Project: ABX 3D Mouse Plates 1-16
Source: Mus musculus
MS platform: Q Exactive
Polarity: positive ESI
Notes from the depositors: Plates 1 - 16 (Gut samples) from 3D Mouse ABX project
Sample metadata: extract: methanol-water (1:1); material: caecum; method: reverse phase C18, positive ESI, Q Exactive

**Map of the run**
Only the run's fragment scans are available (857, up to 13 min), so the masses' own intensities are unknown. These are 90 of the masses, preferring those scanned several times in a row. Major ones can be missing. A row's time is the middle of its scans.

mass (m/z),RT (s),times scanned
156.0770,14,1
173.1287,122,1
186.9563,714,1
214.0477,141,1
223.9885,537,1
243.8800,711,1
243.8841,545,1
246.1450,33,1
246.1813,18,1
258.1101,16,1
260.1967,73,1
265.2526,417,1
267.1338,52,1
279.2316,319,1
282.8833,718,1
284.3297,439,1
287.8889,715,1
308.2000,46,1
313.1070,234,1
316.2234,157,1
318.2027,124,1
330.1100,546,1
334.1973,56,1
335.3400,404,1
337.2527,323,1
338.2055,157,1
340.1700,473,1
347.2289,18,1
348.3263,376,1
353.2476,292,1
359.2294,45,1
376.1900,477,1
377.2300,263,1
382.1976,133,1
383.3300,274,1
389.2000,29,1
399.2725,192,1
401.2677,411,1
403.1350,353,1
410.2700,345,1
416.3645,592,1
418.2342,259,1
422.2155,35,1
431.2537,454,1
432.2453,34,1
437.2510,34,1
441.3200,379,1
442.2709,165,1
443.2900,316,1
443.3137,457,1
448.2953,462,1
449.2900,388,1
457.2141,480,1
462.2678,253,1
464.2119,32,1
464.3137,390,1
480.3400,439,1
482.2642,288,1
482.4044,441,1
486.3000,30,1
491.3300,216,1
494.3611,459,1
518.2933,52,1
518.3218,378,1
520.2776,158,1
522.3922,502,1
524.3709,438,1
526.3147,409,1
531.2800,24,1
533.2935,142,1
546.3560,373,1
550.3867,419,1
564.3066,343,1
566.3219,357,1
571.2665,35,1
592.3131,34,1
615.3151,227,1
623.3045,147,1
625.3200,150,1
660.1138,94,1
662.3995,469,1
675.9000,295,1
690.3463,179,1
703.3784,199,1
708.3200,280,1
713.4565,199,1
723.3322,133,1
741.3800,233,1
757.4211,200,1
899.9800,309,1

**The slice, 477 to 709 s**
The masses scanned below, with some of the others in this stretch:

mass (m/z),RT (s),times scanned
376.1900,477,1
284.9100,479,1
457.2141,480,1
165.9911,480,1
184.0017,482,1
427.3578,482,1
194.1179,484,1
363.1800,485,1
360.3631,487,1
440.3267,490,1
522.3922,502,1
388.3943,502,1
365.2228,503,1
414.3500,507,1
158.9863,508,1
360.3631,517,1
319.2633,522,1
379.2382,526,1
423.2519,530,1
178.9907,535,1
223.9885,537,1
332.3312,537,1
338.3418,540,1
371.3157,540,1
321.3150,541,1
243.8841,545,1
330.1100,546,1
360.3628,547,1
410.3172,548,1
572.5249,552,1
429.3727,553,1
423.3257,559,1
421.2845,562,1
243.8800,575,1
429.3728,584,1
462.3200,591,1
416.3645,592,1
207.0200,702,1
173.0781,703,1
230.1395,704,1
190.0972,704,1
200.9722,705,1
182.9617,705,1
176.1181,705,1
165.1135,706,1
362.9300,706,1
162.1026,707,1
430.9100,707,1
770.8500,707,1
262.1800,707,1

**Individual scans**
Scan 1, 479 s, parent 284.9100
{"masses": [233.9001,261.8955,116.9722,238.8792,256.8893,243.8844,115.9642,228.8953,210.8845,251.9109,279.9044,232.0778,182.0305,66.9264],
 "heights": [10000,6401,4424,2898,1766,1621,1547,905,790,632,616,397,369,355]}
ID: Likely inorganic or metal-containing ion. Estimated probability 0.80.

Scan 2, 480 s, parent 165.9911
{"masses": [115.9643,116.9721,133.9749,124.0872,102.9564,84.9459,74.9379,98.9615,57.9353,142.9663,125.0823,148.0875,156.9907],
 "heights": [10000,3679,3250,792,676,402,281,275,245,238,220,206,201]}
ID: Likely inorganic or metal-containing ion. Estimated probability 0.80.

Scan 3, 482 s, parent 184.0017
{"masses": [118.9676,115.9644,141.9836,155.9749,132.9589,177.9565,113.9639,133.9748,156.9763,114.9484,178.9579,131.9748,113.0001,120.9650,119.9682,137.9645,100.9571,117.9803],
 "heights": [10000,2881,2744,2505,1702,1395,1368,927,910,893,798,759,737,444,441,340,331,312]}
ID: Likely inorganic or metal-containing ion. Estimated probability 0.80.

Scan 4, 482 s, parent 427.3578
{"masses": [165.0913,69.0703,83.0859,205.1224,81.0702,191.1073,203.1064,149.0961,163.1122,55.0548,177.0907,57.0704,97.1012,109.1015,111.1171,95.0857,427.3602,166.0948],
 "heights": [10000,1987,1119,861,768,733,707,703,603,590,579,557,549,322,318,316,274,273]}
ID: Likely formula C29H46O2 ([M+H]+, ion C29H47O2+). Estimated probability 0.84.
Ranked candidates for C29H46O2 [M+H]+: CC(C)=CCCC(C)=CCCC(C)CCCC1(C)CCc2c(C)c(O)c(C)c(C)c2O1: 0.49; not listed: 0.51
Peak assignments: 55.0548 = C4H7+; 57.0704 = C4H9+; 69.0703 = C5H9+; 81.0702 = C6H9+; 83.0859 = C6H11+; 97.1012 = C7H13+; 149.0961 = C10H13O+; 163.1122 = C11H15O+; 165.0913 = C10H13O2+; 177.0907 = C11H13O2+; 191.1073 = C12H15O2+; 203.1064 = C13H15O2+; 205.1224 = C13H17O2+; 427.3602 = C29H47O2+ (precursor)

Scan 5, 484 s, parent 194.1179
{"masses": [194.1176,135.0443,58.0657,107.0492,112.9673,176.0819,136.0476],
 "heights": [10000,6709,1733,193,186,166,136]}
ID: [M]+ of C11H16NO2; best candidate, uncertain: (4-carboxyphenyl)methyl-trimethylazanium, C[N+](C)(C)Cc1ccc(C(=O)O)cc1. Estimated probability 0.58.
Ranked candidates for C11H16NO2 [M]+: (4-carboxyphenyl)methyl-trimethylazanium, C[N+](C)(C)Cc1ccc(C(=O)O)cc1: 0.58; (3-carboxyphenyl)methyl-trimethylazanium, C[N+](C)(C)Cc1cccc(C(=O)O)c1: 0.06; not listed: 0.36
Peak assignments: 58.0657 = C3H8N+; 135.0443 = C8H7O2+; 194.1176 = C11H16NO2+ (precursor)

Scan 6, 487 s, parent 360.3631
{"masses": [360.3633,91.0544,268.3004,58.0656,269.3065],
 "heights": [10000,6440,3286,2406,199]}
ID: [M]+ of C25H46N: Cetalkonium, CCCCCCCCCCCCCCCC[N+](C)(C)Cc1ccccc1, or an isomer much like it. Estimated probability 0.97.
Peak assignments: 58.0656 = C3H8N+; 91.0544 = C7H7+; 268.3004 = C18H38N+; 360.3633 = C25H46N+ (precursor)

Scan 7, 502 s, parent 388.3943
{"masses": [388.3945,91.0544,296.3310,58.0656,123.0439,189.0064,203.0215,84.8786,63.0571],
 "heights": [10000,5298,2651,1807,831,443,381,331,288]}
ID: [M]+ of C27H50N: N-Benzyldimethylstearyl ammonium, CCCCCCCCCCCCCCCCCC[N+](C)(C)Cc1ccccc1, or an isomer much like it. Estimated probability 0.95. Class: Benzene and substituted derivatives.
Peak assignments: 58.0656 = C3H8N+; 91.0544 = C7H7+; 296.3310 = C20H42N+; 388.3945 = C27H50N+ (precursor)

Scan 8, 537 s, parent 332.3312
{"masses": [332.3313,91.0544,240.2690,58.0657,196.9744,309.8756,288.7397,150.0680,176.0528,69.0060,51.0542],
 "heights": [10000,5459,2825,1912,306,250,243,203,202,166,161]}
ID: [M]+ of C23H42N: Benzyl-dimethyl-tetradecylammonium, CCCCCCCCCCCCCC[N+](C)(C)Cc1ccccc1, or an isomer much like it. Estimated probability 0.95. Class: Benzene and substituted derivatives.
Peak assignments: 58.0657 = C3H8N+; 91.0544 = C7H7+; 240.2690 = C16H34N+; 332.3313 = C23H42N+ (precursor)

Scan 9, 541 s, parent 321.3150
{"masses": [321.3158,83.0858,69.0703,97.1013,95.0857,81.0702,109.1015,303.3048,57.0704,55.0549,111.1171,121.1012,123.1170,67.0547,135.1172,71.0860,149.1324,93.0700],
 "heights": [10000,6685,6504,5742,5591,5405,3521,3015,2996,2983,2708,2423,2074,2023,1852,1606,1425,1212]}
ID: Composition C22H41O+; not identified further. Estimated probability 1.00. Class: Fatty Acyls.
Peak assignments: 55.0549 = C4H7+; 57.0704 = C4H9+; 67.0547 = C5H7+; 69.0703 = C5H9+; 71.0860 = C5H11+; 81.0702 = C6H9+; 83.0858 = C6H11+; 93.0700 = C7H9+; 95.0857 = C7H11+; 97.1013 = C7H13+; 109.1015 = C8H13+; 111.1171 = C8H15+; 121.1012 = C9H13+; 123.1170 = C9H15+; 135.1172 = C10H15+; 149.1324 = C11H17+; 303.3048 = C22H39+; 321.3158 = C22H41O+ (precursor)

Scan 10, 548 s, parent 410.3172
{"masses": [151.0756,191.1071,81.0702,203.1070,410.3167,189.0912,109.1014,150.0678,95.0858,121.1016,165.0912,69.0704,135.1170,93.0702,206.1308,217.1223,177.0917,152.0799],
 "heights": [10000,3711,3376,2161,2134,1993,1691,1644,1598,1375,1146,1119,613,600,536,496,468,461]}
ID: Level 4: C28H42O2+.
Peak assignments: 69.0704 = C5H9+; 81.0702 = C6H9+; 93.0702 = C7H9+; 95.0858 = C7H11+; 109.1014 = C8H13+; 121.1016 = C9H13+; 135.1170 = C10H15+; 150.0678 = C9H10O2+•; 151.0756 = C9H11O2+; 165.0912 = C10H13O2+; 177.0917 = C11H13O2+; 189.0912 = C12H13O2+; 191.1071 = C12H15O2+; 203.1070 = C13H15O2+; 217.1223 = C14H17O2+; 410.3167 = C28H42O2+ (precursor)

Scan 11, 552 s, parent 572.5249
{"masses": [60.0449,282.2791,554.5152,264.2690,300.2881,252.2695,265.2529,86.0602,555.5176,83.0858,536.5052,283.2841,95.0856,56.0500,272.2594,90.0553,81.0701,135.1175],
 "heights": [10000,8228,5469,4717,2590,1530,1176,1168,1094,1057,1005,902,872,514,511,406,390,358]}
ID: Likely formula C34H69NO5 ([M+H]+, ion C34H70NO5+). Estimated probability 0.99. Class: Sphingolipids.
Peak assignments: 56.0500 = C3H6N+; 60.0449 = C2H6NO+; 83.0858 = C6H11+; 86.0602 = C4H8NO+; 90.0553 = C3H8NO2+; 95.0856 = C7H11+; 252.2695 = C17H34N+; 264.2690 = C18H34N+; 265.2529 = C18H33O+; 272.2594 = C16H34NO2+; 282.2791 = C18H36NO+; 536.5052 = C34H66NO3+; 554.5152 = C34H68NO4+

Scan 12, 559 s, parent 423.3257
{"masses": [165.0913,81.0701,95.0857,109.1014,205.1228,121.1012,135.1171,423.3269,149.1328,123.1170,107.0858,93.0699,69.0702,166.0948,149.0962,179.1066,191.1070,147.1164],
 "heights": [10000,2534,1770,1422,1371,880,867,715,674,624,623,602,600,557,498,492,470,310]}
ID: Composition C29H43O2+; not identified further. Estimated probability 1.00.
Peak assignments: 69.0702 = C5H9+; 81.0701 = C6H9+; 93.0699 = C7H9+; 95.0857 = C7H11+; 107.0858 = C8H11+; 109.1014 = C8H13+; 121.1012 = C9H13+; 123.1170 = C9H15+; 135.1171 = C10H15+; 149.0962 = C10H13O+; 149.1328 = C11H17+; 165.0913 = C10H13O2+; 179.1066 = C11H15O2+; 191.1070 = C12H15O2+; 205.1228 = C13H17O2+; 423.3269 = C29H43O2+ (precursor)

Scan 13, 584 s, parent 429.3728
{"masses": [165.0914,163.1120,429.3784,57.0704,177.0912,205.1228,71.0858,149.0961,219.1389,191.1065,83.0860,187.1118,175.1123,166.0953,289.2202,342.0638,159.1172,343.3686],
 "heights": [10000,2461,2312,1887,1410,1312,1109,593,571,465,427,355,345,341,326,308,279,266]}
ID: Composition C29H49O2+; not identified further. Estimated probability 0.99. Class: Prenol lipids.
Peak assignments: 57.0704 = C4H9+; 71.0858 = C5H11+; 83.0860 = C6H11+; 149.0961 = C10H13O+; 163.1120 = C11H15O+; 165.0914 = C10H13O2+; 177.0912 = C11H13O2+; 191.1065 = C12H15O2+; 205.1228 = C13H17O2+; 219.1389 = C14H19O2+; 429.3784 = C29H49O2+ (precursor)

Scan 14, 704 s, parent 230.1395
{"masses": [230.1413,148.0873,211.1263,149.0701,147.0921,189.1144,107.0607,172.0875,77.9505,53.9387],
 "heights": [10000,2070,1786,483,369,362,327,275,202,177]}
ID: Likely formula C12H15N5 ([M+H]+, ion C12H16N5+). Estimated probability 0.95. Class: Diazines.
Ranked candidates for C12H15N5 [M+H]+: Cc1cc(Nc2cc(C)nc(C)n2)nc(C)n1: 0.19; Cc1cc(Nc2nc(C)cc(C)n2)nc(C)n1 (in silico): 0.06; Cc1cc(C)nc(Nc2nc(C)cc(C)n2)n1: 0.05; Cc1cc(C)nc(Cc2nc(C)nc(C)n2)n1: 0.03; not listed: 0.67
Peak assignments: 107.0607 = C6H7N2+; 147.0921 = C9H11N2+; 148.0873 = C8H10N3+; 149.0701 = C6H7N5+•; 172.0875 = C10H10N3+; 189.1144 = C10H13N4+; 230.1413 = C12H16N5+ (precursor)

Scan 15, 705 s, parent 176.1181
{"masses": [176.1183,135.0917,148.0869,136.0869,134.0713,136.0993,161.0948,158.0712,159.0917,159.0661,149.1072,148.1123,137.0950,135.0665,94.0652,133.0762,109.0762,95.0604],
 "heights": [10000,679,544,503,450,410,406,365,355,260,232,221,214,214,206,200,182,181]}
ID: Composition C10H14N3+; not identified further. Estimated probability 0.99.
Peak assignments: 94.0652 = C6H8N+; 95.0604 = C5H7N2+; 109.0762 = C6H9N2+; 133.0762 = C8H9N2+; 134.0713 = C7H8N3+; 135.0917 = C8H11N2+; 136.0869 = C7H10N3+; 136.0993 = C8H12N2+•; 137.0950 = C7H11N3+•; 148.0869 = C8H10N3+; 149.1072 = C9H13N2+; 159.0917 = C10H11N2+; 161.0948 = C9H11N3+•; 176.1183 = C10H14N3+ (precursor)

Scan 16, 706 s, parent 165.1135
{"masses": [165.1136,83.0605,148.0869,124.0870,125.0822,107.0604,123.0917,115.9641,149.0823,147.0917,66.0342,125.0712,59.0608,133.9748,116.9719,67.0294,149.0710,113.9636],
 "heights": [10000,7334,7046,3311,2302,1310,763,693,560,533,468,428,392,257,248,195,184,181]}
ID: Composition C8H13N4+; not identified further. Estimated probability 1.00.
Peak assignments: 59.0608 = C2H7N2+; 66.0342 = C4H4N+; 83.0605 = C4H7N2+; 107.0604 = C6H7N2+; 123.0917 = C7H11N2+; 124.0870 = C6H10N3+; 125.0822 = C5H9N4+; 148.0869 = C8H10N3+; 149.0823 = C7H9N4+; 165.1136 = C8H13N4+ (precursor)

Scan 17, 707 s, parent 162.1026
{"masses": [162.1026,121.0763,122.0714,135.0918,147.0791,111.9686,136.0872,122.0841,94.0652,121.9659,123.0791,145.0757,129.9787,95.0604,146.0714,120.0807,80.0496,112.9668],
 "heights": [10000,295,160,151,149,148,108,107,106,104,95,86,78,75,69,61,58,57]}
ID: Composition C9H12N3+; not identified further. Estimated probability 0.96.
Peak assignments: 80.0496 = C5H6N+; 94.0652 = C6H8N+; 95.0604 = C5H7N2+; 120.0807 = C8H10N+; 121.0763 = C7H9N2+; 122.0714 = C6H8N3+; 122.0841 = C7H10N2+•; 123.0791 = C6H9N3+•; 135.0918 = C8H11N2+; 136.0872 = C7H10N3+; 145.0757 = C9H9N2+; 146.0714 = C8H8N3+; 147.0791 = C8H9N3+•; 162.1026 = C9H12N3+ (precursor)

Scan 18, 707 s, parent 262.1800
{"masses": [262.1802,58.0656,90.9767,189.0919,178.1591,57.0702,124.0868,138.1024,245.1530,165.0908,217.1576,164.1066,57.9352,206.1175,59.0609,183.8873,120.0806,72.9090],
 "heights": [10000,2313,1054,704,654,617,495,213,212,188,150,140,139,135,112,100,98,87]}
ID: Composition C16H24NO2+; not identified further. Estimated probability 1.00.
Peak assignments: 57.0702 = C4H9+; 58.0656 = C3H8N+; 120.0806 = C8H10N+; 164.1066 = C10H14NO+; 165.0908 = C10H13O2+; 178.1591 = C12H20N+; 189.0919 = C12H13O2+; 206.1175 = C12H16NO2+; 245.1530 = C16H21O2+; 262.1802 = C16H24NO2+ (precursor)

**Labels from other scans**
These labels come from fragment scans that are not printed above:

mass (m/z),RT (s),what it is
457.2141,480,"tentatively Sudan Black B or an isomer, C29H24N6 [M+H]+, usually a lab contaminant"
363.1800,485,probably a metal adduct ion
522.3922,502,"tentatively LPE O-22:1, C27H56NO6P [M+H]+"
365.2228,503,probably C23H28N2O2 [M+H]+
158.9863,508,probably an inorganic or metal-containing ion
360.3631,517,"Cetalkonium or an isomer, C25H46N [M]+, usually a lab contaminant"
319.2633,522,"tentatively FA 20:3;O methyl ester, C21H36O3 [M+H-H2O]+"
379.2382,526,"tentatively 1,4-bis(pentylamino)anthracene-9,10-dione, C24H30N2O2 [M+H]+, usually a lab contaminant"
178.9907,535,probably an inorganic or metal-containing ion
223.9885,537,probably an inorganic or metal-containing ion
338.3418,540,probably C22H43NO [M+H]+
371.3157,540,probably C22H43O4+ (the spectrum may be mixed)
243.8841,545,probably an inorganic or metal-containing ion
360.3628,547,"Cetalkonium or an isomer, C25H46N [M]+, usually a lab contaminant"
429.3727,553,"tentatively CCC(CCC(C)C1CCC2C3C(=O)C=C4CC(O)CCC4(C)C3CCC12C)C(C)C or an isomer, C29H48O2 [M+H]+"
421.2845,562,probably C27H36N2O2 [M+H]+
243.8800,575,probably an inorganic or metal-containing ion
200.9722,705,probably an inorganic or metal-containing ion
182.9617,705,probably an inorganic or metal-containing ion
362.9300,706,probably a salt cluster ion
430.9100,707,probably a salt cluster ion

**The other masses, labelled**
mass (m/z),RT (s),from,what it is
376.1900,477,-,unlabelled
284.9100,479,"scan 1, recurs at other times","probably an inorganic or metal-containing ion (perhaps background, or a peak's tail)"
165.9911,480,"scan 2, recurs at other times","probably an inorganic or metal-containing ion (perhaps background, or a peak's tail)"
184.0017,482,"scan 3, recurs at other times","probably an inorganic or metal-containing ion (perhaps background, or a peak's tail)"
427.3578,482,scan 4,probably C29H46O2 [M+H]+
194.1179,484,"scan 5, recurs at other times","tentatively (4-carboxyphenyl)methyl-trimethylazanium, C11H16NO2 [M]+, usually a lab contaminant (perhaps background, or a peak's tail)"
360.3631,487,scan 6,"Cetalkonium or an isomer, C25H46N [M]+, usually a lab contaminant"
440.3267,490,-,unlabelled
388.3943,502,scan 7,"N-Benzyldimethylstearyl ammonium or an isomer, C27H50N [M]+, usually a lab contaminant"
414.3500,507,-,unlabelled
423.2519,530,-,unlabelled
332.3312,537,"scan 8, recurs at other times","Benzyl-dimethyl-tetradecylammonium or an isomer, C23H42N [M]+, usually a lab contaminant (perhaps background, or a peak's tail)"
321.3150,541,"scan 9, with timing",probably [M+H-NH3]+ of the molecule that gives 338.3418 (C22H43NO)
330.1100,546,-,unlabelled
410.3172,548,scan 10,C28H42O2+
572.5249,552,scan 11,probably C34H69NO5 [M+H]+
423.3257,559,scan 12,C29H43O2+
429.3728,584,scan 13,C29H49O2+
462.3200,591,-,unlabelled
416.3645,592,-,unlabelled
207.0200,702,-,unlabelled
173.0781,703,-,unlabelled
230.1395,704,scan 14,probably C12H15N5 [M+H]+
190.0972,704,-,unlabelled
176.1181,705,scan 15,C10H14N3+
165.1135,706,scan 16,C8H13N4+
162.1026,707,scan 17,C9H12N3+
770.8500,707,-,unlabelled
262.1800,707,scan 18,C16H24NO2+

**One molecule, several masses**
- At 540 s, 2 masses probably come from one molecule, C22H43NO: 338.3418 [M+H]+ and 321.3150 [M+H-NH3]+.